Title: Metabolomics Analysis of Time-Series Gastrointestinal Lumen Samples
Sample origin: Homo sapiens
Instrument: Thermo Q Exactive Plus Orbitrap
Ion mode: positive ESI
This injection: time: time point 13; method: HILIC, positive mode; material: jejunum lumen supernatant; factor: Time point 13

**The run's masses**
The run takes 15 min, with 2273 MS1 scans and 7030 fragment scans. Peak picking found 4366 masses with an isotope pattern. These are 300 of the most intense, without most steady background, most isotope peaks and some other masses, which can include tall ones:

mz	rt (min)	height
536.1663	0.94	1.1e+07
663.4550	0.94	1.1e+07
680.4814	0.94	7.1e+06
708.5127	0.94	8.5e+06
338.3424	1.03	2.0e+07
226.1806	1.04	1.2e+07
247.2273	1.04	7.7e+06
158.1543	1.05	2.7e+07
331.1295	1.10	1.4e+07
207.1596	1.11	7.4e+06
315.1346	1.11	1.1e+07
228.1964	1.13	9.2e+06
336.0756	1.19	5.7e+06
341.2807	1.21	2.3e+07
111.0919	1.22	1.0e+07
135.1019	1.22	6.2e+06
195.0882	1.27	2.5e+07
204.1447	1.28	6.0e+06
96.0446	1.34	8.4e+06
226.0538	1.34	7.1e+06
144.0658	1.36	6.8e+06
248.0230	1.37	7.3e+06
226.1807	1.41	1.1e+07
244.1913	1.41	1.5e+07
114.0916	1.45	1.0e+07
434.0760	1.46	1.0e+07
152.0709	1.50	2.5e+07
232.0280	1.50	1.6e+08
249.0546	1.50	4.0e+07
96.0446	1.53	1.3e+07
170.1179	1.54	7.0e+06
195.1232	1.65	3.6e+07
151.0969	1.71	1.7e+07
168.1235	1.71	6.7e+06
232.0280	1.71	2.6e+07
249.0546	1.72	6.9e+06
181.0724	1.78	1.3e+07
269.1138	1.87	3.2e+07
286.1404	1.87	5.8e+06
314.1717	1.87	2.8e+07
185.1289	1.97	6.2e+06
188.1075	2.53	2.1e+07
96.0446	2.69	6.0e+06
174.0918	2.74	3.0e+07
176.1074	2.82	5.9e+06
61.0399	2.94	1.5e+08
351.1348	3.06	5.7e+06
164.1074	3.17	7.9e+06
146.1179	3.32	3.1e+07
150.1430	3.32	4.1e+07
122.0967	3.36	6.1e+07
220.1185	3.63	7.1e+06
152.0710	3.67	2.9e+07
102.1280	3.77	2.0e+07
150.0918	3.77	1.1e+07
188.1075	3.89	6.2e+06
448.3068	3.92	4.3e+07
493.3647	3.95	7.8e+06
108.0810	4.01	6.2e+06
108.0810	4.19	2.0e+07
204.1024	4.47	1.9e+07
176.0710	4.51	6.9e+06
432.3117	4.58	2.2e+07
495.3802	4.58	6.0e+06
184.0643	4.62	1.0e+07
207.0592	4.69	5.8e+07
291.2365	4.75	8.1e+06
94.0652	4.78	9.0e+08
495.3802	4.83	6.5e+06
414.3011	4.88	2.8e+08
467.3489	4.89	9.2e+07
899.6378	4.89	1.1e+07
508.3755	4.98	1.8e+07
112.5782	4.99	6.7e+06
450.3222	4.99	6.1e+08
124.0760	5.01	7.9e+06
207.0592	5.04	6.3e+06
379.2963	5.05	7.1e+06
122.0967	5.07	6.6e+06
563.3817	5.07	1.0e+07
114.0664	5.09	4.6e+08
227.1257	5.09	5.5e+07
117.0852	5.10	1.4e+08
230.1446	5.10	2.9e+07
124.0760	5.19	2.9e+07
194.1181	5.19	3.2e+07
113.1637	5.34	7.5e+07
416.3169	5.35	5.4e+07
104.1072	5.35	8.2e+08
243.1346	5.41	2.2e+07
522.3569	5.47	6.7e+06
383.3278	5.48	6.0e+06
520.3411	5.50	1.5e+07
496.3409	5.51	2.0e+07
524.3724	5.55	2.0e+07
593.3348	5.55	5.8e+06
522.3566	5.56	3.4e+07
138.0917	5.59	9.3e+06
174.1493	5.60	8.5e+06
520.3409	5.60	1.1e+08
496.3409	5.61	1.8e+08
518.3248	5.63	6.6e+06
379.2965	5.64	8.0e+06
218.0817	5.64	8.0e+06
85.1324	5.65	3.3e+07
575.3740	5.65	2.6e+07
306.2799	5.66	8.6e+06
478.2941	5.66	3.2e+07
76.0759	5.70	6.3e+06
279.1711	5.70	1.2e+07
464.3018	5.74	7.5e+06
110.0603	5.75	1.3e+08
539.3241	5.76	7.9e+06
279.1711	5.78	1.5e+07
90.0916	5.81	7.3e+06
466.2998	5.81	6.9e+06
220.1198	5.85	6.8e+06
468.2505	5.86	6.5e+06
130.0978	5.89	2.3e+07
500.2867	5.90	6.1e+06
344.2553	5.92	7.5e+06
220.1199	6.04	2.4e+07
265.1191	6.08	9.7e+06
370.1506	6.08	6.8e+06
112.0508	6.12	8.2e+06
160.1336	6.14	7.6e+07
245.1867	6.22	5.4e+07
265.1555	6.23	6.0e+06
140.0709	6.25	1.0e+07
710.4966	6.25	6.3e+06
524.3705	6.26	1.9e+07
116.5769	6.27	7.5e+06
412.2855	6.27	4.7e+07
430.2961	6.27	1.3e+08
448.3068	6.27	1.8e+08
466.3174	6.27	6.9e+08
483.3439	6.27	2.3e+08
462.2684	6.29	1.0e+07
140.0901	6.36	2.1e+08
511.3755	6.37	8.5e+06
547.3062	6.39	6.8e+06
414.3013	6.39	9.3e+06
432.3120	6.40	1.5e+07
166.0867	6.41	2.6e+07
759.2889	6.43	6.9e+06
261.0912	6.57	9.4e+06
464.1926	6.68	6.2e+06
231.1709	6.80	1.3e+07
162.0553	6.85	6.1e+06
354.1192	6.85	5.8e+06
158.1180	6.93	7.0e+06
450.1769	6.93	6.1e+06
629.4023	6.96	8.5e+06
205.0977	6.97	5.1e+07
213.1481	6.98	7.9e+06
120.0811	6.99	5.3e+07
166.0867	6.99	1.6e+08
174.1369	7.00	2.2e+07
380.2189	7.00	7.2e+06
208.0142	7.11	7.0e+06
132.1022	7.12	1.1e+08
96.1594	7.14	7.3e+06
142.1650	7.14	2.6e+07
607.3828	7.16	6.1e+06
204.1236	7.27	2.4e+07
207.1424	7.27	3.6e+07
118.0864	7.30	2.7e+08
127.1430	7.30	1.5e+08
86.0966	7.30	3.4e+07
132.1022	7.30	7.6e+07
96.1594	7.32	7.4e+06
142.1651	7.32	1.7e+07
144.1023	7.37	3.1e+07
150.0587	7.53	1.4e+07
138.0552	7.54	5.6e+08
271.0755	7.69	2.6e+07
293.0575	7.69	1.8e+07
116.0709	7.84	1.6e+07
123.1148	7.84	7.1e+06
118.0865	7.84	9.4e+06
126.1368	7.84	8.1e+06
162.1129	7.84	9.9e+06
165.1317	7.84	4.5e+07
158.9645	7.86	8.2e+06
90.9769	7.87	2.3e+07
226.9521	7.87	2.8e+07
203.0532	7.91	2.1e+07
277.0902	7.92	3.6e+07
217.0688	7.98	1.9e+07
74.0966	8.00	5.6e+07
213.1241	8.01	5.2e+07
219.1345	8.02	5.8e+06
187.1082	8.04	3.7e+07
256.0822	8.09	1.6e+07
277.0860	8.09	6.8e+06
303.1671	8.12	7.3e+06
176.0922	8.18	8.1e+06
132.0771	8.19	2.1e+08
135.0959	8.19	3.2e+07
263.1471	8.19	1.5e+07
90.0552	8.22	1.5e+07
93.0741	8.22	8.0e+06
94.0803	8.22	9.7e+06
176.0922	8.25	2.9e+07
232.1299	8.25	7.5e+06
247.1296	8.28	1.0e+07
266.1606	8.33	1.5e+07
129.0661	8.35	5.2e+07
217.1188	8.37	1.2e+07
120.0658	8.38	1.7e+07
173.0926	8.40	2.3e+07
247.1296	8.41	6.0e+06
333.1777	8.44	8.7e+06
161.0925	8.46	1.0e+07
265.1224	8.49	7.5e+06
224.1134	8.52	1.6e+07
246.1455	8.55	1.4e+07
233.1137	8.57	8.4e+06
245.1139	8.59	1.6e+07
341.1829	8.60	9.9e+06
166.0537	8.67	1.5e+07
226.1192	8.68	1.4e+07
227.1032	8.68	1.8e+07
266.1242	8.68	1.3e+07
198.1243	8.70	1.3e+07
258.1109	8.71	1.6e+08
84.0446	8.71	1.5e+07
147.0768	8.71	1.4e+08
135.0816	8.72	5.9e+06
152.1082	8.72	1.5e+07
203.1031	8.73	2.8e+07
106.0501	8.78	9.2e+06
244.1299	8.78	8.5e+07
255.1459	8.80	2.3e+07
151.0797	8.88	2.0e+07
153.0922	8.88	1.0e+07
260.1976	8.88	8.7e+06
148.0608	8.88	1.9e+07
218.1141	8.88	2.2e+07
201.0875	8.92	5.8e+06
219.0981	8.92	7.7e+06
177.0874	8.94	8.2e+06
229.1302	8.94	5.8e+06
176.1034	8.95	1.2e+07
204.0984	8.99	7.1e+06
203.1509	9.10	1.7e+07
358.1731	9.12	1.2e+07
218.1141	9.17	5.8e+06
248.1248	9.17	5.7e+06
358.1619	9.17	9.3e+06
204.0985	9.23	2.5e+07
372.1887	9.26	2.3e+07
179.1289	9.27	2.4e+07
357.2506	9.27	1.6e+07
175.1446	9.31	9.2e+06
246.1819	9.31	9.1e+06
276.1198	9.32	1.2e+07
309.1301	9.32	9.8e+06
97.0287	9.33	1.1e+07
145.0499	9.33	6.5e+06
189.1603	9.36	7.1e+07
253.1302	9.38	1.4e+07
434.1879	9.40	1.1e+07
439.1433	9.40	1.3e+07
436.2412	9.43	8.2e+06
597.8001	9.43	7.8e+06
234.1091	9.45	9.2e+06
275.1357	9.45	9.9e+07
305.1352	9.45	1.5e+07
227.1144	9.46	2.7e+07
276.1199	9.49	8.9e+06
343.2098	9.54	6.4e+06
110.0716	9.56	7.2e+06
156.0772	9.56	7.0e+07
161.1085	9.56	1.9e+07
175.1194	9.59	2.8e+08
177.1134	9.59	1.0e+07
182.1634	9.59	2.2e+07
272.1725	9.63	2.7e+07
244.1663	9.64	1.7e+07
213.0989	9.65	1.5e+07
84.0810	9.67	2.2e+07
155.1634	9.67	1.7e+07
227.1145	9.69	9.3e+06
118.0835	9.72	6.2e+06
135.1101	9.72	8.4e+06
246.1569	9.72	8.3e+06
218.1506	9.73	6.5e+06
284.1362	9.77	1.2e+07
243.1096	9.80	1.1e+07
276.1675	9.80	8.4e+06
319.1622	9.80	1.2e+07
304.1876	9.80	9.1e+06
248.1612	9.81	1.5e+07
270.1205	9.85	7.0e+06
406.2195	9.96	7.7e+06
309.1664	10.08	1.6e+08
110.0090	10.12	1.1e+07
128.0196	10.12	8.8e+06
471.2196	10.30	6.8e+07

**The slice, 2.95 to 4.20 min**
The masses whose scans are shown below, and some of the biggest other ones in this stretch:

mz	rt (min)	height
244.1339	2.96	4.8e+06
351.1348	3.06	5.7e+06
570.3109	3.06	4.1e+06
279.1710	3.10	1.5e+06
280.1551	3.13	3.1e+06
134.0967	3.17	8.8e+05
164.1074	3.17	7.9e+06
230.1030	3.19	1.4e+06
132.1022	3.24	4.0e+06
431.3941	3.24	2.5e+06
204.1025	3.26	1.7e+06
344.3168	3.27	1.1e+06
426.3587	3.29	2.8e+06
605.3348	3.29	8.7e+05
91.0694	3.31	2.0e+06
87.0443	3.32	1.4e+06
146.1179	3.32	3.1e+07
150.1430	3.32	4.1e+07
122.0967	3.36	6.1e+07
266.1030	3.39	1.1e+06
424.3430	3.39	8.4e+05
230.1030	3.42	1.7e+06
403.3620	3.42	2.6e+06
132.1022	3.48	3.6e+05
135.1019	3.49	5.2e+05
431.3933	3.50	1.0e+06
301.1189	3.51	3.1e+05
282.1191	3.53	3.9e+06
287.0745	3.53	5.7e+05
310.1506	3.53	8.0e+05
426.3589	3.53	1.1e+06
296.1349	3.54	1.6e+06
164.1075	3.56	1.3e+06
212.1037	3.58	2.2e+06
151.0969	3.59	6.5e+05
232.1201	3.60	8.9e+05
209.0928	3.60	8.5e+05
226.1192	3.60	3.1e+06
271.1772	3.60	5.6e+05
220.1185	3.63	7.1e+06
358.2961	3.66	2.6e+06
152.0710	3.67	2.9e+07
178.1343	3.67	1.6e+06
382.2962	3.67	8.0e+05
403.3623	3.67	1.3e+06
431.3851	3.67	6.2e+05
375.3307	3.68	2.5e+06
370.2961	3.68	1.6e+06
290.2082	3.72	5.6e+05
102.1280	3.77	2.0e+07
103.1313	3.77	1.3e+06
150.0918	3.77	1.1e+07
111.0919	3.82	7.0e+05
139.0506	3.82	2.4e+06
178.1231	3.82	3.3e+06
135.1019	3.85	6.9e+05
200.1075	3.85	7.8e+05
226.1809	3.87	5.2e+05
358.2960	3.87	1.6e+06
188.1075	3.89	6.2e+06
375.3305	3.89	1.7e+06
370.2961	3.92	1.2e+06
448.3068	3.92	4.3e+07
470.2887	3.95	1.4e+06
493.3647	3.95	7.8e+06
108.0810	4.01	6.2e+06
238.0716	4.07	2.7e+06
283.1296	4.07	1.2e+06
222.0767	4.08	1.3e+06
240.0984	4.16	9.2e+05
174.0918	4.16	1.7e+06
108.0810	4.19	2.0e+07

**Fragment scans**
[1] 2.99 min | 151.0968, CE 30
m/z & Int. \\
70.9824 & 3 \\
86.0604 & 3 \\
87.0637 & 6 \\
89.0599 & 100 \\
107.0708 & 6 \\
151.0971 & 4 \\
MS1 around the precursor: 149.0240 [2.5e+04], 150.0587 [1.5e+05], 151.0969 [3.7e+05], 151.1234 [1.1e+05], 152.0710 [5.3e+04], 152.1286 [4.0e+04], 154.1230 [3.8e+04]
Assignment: Ion C6H15O4+, likely [M+H]+ of C6H14O4; structure open. Estimated probability 0.78.
Assigned peaks: m/z 89.0599 C4H9O2+ (loss of C2H6O2); m/z 107.0708 C4H11O3+ (loss of C2H4O); m/z 151.0971 C6H15O4+ (precursor)
Possible structures for C6H14O4 [M+H]+ (probability): 0.41 Triethylene glycol, OCCOCCOCCO; 0.59 not listed

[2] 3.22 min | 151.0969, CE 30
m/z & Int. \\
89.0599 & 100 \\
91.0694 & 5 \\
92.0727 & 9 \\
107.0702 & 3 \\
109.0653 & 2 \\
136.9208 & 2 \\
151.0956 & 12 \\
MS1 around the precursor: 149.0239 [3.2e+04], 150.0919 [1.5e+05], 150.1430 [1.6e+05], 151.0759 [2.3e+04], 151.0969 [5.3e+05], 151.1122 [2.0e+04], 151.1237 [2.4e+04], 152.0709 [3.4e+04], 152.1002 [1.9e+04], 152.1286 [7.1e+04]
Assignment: Ion C6H15O4+, likely [M+H]+ of C6H14O4; structure open. Estimated probability 0.91.
Assigned peaks: m/z 89.0599 C4H9O2+ (loss of C2H6O2); m/z 151.0956 C6H15O4+ (precursor)
Possible structures for C6H14O4 [M+H]+ (probability): 0.46 Triethylene glycol, OCCOCCOCCO; 0.54 not listed

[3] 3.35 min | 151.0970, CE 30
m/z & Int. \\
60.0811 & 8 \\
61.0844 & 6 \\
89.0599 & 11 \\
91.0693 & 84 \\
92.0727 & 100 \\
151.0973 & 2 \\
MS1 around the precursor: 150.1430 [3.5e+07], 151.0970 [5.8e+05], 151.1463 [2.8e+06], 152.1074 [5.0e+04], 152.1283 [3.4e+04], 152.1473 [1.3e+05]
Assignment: Ion formula C6H15O4+; adduct and structure open. Much of the strong signal is not assigned to this ion. The spectrum may be mixed.

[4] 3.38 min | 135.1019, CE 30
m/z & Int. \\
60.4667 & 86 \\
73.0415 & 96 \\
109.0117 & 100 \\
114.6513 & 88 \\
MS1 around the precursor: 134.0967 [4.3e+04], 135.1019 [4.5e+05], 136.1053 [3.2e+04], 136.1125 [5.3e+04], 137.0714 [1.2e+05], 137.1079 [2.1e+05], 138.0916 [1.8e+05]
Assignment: Ion formula C6H15O3+; adduct and structure open. A better scan would help confirm this. Much of the strong signal is not assigned to this ion.

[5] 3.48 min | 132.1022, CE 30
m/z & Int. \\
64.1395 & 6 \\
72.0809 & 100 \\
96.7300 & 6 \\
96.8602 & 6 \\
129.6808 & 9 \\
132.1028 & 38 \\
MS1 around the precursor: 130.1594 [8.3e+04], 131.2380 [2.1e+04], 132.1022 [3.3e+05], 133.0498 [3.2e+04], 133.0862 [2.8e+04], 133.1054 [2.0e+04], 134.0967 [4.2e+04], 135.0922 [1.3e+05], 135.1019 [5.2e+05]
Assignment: Ion C6H14NO2+, likely [M+H]+ of C6H13NO2; structure open. A better scan would help confirm this. Estimated probability 0.77.
Assigned peaks: m/z 72.0809 C4H10N+ (loss of C2H4O2); m/z 132.1028 C6H14NO2+ (precursor)

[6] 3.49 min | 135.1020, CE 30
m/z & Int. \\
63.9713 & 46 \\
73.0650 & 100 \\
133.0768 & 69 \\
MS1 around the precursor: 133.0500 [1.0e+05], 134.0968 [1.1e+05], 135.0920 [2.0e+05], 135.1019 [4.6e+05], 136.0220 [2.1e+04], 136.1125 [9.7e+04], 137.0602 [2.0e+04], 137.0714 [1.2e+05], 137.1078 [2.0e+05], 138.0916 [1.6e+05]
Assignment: Ion C6H15O3+, likely [M+H]+ of C6H14O3; structure open.

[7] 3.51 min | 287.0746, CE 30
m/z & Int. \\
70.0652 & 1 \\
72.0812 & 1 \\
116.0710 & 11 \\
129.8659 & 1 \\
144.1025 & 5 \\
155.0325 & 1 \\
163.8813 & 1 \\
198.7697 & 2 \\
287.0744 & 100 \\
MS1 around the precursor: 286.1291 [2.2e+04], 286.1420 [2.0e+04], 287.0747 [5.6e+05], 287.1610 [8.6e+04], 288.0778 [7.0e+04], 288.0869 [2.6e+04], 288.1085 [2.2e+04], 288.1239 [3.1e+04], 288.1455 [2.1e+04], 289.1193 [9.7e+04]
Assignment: Ion formula C10H16NaO8+; adduct and structure open. Another ion of the same compound would help confirm this.

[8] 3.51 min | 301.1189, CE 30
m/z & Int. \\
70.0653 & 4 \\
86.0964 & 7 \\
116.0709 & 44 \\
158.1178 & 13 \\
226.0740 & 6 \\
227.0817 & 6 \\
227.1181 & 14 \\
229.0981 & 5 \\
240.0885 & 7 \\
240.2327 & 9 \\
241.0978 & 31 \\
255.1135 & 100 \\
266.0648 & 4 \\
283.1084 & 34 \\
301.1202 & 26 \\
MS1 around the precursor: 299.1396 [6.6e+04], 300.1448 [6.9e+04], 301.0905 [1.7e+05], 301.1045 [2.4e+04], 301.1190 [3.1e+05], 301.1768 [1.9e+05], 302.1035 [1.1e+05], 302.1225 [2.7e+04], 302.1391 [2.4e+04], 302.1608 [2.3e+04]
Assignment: Ion C16H17N2O4+, likely [M+H]+ of C16H16N2O4; structure open. Estimated probability 0.82. The spectrum may be mixed.
Assigned peaks: m/z 116.0709 C5H10NO2+; m/z 227.0817 C13H11N2O2+ (loss of C3H6O2); m/z 227.1181 C14H15N2O+ (loss of C2H2O3); m/z 229.0981 C13H13N2O2+ (loss of C3H4O2); m/z 241.0978 C14H13N2O2+ (loss of C2H4O2); m/z 255.1135 C15H15N2O2+ (loss of CH2O2); m/z 283.1084 C16H15N2O3+ (loss of H2O); m/z 301.1202 C16H17N2O4+ (precursor)
Possible structures for C16H16N2O4 [M+H]+ (probability): 0.05 C=CC1=C(C)C(=CC2=C(C)C(=CCC(=O)O)C(=O)N2)NC1=O (in silico); 0.05 C=CC1=C(C)C(=O)NC1=CC1=C(C)C(=CCC(=O)O)C(=O)N1 (in silico); 0.90 not listed

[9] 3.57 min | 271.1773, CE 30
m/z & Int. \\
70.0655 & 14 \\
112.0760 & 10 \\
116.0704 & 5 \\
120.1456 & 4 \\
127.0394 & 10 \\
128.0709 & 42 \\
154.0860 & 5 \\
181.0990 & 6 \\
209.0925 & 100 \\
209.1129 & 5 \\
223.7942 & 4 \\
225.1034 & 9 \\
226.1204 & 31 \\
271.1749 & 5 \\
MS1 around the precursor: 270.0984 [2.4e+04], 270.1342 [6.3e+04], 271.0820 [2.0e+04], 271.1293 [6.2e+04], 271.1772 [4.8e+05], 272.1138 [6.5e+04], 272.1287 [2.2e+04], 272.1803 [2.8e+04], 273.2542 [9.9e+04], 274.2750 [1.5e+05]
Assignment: Best ion formula, uncertain: C12H23N4O3+. The call may need more than this one scan.

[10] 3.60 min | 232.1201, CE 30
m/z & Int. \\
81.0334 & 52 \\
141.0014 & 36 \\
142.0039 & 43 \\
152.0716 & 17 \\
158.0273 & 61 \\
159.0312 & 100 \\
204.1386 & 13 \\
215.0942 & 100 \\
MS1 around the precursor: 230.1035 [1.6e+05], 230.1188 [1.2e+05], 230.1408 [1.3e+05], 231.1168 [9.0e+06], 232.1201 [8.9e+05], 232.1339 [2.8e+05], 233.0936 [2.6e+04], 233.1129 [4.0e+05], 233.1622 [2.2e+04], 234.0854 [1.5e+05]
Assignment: Losses from the precursor: NH3 to 215.0942. By mass alone: 81.0334 C5H5O+.

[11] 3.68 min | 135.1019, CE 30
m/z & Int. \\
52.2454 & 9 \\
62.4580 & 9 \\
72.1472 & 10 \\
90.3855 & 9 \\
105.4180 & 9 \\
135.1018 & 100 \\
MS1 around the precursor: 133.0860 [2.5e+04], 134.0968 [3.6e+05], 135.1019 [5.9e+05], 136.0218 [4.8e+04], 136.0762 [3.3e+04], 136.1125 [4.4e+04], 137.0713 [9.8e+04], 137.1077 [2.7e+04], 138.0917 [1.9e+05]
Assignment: Ion formula C6H15O3+; adduct and structure open. A better scan would help confirm this.

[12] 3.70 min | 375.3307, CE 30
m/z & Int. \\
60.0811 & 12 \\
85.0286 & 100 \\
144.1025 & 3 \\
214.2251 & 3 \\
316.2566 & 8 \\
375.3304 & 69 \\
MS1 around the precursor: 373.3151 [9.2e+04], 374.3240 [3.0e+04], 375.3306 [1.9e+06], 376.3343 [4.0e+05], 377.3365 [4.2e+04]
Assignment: By mass alone: 85.0286 C4H5O2+, 60.0811 C3H10N+. Possible markers: 85.0286 (the acylcarnitine marker).

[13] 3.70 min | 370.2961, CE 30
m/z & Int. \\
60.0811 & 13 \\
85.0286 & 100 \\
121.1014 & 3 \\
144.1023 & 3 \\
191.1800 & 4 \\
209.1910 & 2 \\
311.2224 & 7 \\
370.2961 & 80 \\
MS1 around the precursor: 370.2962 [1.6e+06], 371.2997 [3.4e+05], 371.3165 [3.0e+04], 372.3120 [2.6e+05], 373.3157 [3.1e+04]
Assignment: Ion C21H40NO4+, likely [M]+ of C21H40NO4; structure open. Estimated probability 0.89.
Assigned peaks: m/z 60.0811 C3H10N+; m/z 85.0286 C4H5O2+; m/z 311.2224 C18H31O4+ (loss of C3H9N); m/z 370.2961 C21H40NO4+ (precursor)

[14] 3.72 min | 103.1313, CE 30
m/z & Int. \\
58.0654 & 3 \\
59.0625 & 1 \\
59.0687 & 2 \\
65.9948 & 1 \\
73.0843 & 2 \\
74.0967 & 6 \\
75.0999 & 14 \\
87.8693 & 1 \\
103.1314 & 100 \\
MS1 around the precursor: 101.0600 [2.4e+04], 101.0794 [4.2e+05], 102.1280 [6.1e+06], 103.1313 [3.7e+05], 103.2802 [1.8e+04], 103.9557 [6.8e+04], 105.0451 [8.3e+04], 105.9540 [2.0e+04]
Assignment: Ion formula C6H16N+; adduct and structure open. What was isolated is the M+1 isotope of that ion.

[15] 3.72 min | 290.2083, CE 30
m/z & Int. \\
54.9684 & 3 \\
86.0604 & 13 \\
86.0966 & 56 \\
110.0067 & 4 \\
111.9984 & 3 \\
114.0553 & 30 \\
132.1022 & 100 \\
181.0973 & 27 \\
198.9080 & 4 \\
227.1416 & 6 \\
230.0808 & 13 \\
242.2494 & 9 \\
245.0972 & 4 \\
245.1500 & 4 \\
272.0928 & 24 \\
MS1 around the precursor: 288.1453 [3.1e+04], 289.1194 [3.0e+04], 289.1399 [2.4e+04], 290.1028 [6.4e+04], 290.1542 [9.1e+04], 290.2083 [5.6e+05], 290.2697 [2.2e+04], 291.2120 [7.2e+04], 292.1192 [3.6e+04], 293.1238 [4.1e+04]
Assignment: Best ion formula, uncertain: C13H28N3O4+. Estimated probability 0.73.
Assigned peaks: m/z 86.0604 C4H8NO+; m/z 86.0966 C5H12N+; m/z 114.0553 C5H8NO2+; m/z 132.1022 C6H14NO2+; m/z 245.1500 C11H21N2O4+ (loss of C2H7N)

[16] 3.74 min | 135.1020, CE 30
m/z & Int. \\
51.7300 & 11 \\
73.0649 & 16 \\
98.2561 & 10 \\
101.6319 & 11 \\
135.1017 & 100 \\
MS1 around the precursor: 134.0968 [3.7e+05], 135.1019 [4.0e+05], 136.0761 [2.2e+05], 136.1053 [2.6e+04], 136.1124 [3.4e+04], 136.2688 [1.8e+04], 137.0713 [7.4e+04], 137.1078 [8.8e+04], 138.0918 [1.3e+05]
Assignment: Ion formula C6H15O3+; adduct and structure open. A better scan would help confirm this.

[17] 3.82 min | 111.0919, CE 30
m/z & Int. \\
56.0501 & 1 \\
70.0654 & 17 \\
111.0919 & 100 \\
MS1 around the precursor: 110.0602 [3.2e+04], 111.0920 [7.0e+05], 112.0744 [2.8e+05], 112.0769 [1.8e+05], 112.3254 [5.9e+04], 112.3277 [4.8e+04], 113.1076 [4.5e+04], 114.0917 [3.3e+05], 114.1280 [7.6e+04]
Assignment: Ion formula C6H11N2+; adduct and structure open. A better scan would help confirm this. Estimated probability 0.97.
Assigned peaks: m/z 56.0501 C3H6N+ (loss of C3H5N); m/z 70.0654 C4H8N+ (loss of C2H3N); m/z 111.0919 C6H11N2+ (precursor)

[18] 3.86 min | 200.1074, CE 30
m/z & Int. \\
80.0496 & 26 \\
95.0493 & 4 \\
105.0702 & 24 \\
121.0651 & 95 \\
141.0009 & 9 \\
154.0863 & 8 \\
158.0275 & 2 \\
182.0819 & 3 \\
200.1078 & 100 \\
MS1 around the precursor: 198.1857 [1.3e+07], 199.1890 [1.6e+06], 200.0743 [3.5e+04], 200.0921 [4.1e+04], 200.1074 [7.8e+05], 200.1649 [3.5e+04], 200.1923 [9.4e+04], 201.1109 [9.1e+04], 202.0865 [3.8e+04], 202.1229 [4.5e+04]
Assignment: Ion C13H14NO+, likely [M]+ of C13H14NO; structure open. Estimated probability 0.78.
Assigned peaks: m/z 80.0496 C5H6N+; m/z 95.0493 C6H7O+; m/z 105.0702 C8H9+ (loss of C5H5NO); m/z 121.0651 C8H9O+ (loss of C5H5N); m/z 200.1078 C13H14NO+ (precursor)
Possible structures (probability): 0.17 4-(2-pyridin-1-ium-1-ylethyl)phenolate, [O-]c1ccc(CC[n+]2ccccc2)cc1 as [M]+; 0.03 1-phenyl-2-pyridin-1-ium-1-ylethanol, OC(C[n+]1ccccc1)c1ccccc1 as [M]+; 0.80 not listed

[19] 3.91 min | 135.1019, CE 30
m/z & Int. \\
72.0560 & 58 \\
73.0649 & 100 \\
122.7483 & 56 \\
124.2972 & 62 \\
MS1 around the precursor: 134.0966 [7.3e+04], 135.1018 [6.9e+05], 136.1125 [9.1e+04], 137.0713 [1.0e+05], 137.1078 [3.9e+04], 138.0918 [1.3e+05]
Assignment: Best ion formula, uncertain: C6H15O3+. A better scan would help confirm this.

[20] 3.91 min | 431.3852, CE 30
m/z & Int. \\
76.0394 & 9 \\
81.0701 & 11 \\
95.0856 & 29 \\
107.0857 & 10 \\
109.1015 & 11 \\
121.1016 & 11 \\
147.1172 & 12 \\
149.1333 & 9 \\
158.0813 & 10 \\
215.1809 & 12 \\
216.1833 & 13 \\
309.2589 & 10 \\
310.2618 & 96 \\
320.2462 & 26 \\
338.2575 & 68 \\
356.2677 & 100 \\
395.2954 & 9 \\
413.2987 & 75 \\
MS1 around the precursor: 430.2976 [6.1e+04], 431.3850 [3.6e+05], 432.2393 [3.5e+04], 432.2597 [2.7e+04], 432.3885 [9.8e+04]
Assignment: By mass alone: 158.0813 C7H12NO3+, 149.1333 C11H17+, 147.1172 C11H15+, 121.1016 C9H13+, 109.1015 C8H13+, 107.0857 C8H11+, 95.0856 C7H11+, 81.0701 C6H9+, 76.0394 C2H6NO2+.

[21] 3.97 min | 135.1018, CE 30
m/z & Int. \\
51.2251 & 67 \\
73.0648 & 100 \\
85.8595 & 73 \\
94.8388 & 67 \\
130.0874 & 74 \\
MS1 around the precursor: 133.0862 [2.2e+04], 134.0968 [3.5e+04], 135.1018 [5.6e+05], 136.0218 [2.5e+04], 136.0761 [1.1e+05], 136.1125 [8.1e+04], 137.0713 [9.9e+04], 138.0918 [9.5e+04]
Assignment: Ion formula C6H15O3+; adduct and structure open. A better scan would help confirm this. Much of the strong signal is not assigned to this ion.

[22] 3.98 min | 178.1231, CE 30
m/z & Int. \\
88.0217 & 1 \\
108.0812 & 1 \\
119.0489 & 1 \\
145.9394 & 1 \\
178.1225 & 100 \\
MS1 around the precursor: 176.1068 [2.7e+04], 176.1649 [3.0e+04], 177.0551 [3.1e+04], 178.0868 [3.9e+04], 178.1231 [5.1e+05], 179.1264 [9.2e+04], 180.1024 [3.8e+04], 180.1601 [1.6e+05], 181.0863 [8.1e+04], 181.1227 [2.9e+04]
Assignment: Ion C11H16NO+, likely [M+H]+ of C11H15NO; structure open. Estimated probability 0.84.
Assigned peaks: m/z 108.0812 C7H10N+ (loss of C4H6O); m/z 119.0489 C8H7O+ (loss of C3H9N); m/z 178.1225 C11H16NO+ (precursor)

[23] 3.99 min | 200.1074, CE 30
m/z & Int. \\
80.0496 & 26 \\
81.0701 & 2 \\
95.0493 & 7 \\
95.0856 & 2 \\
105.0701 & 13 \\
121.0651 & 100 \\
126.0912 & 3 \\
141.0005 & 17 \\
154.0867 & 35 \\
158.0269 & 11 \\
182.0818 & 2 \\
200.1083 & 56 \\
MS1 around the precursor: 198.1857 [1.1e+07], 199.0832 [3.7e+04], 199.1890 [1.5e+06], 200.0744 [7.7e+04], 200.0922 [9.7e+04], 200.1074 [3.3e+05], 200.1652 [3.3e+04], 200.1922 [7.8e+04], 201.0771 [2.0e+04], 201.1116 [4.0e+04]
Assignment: Ion C13H14NO+, likely [M]+ of C13H14NO; structure open. Estimated probability 0.78.
Assigned peaks: m/z 80.0496 C5H6N+; m/z 95.0493 C6H7O+; m/z 105.0701 C8H9+ (loss of C5H5NO); m/z 121.0651 C8H9O+ (loss of C5H5N); m/z 200.1083 C13H14NO+ (precursor)
Possible structures (probability): 0.17 4-(2-pyridin-1-ium-1-ylethyl)phenolate, [O-]c1ccc(CC[n+]2ccccc2)cc1 as [M]+; 0.03 1-phenyl-2-pyridin-1-ium-1-ylethanol, OC(C[n+]1ccccc1)c1ccccc1 as [M]+; 0.80 not listed

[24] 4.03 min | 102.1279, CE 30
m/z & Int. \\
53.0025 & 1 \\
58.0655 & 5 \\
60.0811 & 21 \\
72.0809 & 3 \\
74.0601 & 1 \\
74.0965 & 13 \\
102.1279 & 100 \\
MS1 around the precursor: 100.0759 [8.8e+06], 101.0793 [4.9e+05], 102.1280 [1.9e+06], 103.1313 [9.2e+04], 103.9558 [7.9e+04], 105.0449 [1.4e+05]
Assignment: Ion formula C6H16N+; adduct and structure open. Estimated probability 1.00.
Assigned peaks: m/z 58.0655 C3H8N+ (loss of C3H8); m/z 60.0811 C3H10N+ (loss of C3H6); m/z 72.0809 C4H10N+ (loss of C2H6); m/z 74.0965 C4H12N+ (loss of C2H4); m/z 102.1279 C6H16N+ (precursor)

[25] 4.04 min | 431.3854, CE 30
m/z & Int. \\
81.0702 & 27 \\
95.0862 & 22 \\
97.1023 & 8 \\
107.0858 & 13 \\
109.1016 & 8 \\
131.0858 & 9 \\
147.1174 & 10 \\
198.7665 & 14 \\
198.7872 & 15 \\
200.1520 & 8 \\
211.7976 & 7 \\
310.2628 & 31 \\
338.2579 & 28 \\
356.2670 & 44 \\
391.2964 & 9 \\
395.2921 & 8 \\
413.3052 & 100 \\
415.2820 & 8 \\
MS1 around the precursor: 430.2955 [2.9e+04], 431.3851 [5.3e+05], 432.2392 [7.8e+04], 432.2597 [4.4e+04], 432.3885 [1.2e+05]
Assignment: By mass alone: 147.1174 C11H15+, 131.0858 C10H11+, 109.1016 C8H13+, 107.0858 C8H11+, 95.0862 C7H11+, 81.0702 C6H9+.

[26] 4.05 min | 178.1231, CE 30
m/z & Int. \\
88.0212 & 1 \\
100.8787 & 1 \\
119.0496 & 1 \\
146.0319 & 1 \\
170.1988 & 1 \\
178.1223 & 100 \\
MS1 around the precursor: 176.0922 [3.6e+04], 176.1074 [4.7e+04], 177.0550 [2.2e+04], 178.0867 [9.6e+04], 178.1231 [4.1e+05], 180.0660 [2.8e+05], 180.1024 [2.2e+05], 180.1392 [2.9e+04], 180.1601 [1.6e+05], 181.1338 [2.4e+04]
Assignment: Best ion formula, uncertain: C11H16NO+.

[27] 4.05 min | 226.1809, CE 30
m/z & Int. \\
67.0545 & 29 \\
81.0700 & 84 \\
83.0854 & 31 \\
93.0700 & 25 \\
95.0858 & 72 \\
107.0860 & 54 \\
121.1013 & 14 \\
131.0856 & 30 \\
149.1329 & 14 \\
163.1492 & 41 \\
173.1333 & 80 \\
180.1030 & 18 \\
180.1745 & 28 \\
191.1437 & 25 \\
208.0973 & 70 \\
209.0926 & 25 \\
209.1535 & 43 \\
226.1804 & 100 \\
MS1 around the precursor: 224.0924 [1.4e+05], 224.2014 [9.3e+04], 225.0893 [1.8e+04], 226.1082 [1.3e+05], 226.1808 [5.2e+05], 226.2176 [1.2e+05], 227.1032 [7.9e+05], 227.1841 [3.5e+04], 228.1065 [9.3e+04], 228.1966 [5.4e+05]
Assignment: Ion formula C13H24NO2+; adduct and structure open. Estimated probability 0.99.
Assigned peaks: m/z 67.0545 C5H7+; m/z 81.0700 C6H9+; m/z 83.0854 C6H11+; m/z 93.0700 C7H9+; m/z 95.0858 C7H11+; m/z 107.0860 C8H11+; m/z 121.1013 C9H13+; m/z 131.0856 C10H11+; m/z 149.1329 C11H17+ (loss of C2H7NO2); m/z 163.1492 C12H19+ (loss of CH5NO2); m/z 173.1333 C13H17+ (loss of 2 H2O + NH3); m/z 180.1745 C12H22N+ (loss of CH2O2); m/z 191.1437 C13H19O+ (loss of H2O + NH3); m/z 209.1535 C13H21O2+ (loss of NH3); m/z 226.1804 C13H24NO2+ (precursor)

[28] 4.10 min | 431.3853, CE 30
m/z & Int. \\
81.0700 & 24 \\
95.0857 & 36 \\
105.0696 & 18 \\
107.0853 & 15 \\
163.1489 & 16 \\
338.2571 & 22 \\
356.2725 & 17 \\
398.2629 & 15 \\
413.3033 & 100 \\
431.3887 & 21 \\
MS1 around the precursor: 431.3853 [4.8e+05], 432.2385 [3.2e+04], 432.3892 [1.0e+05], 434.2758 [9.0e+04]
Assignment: Best ion formula, uncertain: C24H51N2O4+. A better scan would help confirm this.

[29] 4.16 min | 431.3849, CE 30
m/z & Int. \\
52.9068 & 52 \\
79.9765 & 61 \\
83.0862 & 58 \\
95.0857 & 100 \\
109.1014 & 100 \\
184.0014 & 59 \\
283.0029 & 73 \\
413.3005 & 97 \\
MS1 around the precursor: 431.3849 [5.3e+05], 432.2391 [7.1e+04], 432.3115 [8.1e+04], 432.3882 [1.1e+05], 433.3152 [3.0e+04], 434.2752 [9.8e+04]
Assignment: Best ion formula, uncertain: C24H51N2O4+. A better scan would help confirm this.

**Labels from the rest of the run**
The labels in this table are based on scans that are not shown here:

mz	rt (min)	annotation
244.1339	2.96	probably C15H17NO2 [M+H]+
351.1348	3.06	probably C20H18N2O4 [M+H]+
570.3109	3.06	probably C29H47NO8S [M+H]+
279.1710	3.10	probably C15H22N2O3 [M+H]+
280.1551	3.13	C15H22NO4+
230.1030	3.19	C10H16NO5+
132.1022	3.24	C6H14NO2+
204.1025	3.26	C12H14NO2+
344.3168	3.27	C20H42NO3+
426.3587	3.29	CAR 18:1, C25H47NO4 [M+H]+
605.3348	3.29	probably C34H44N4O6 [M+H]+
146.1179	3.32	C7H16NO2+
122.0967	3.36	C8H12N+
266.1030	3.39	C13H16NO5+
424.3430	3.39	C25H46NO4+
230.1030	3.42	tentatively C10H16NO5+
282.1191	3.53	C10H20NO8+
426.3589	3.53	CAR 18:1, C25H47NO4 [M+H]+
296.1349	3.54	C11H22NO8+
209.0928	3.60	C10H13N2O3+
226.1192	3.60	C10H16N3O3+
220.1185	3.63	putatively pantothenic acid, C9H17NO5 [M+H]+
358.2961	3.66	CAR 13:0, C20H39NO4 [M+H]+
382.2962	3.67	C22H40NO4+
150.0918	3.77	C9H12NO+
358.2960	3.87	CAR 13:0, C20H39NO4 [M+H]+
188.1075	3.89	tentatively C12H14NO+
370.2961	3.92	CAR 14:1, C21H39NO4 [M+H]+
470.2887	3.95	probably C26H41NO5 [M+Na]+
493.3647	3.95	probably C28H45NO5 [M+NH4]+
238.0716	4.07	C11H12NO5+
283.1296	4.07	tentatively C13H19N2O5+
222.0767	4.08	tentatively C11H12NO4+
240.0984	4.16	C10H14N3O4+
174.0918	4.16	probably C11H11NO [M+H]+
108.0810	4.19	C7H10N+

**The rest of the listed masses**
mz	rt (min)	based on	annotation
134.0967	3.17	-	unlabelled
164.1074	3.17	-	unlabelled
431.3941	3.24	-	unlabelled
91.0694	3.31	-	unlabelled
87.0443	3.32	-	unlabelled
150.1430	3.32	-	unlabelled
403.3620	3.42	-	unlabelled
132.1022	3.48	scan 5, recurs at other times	probably C6H13NO2 [M+H]+ (perhaps background, or a peak's tail)
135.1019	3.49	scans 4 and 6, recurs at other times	probably C6H14O3 [M+H]+ (perhaps background, or a peak's tail)
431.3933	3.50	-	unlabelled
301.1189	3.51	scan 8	probably C16H16N2O4 [M+H]+ (the spectrum may be mixed)
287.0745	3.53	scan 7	probably C10H16NaO8+
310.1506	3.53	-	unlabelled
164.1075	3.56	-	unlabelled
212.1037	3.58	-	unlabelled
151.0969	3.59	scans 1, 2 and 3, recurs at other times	probably C6H14O4 [M+H]+ (perhaps background, or a peak's tail)
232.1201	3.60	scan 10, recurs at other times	unlabelled (perhaps background, or a peak's tail)
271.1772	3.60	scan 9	tentatively C12H23N4O3+
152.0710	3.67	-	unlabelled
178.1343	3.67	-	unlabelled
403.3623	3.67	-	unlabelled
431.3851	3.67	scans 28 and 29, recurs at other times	tentatively C24H51N2O4+ (perhaps background, or a peak's tail)
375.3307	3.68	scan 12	unlabelled
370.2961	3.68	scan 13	probably C21H40NO4 [M]+
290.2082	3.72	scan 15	tentatively C13H28N3O4+
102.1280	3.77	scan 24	C6H16N+
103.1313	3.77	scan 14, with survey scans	probably an isotope peak of 102.1280
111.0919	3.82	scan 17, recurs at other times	probably C6H11N2+ (perhaps background, or a peak's tail)
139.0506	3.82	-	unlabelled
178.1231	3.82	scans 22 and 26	probably C11H15NO [M+H]+
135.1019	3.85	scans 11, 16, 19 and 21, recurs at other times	probably C6H15O3+ (perhaps background, or a peak's tail)
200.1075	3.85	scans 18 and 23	probably C13H14NO [M]+
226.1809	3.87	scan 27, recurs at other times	C13H24NO2+ (perhaps background, or a peak's tail)
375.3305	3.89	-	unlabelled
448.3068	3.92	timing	probably [M+H]+ of the molecule that gives 470.2887 (C26H41NO5)
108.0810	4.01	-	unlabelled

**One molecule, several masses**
- At 3.95 min, 2 masses probably come from one molecule, C26H41NO5: 470.2887 [M+Na]+ and 448.3068 [M+H]+.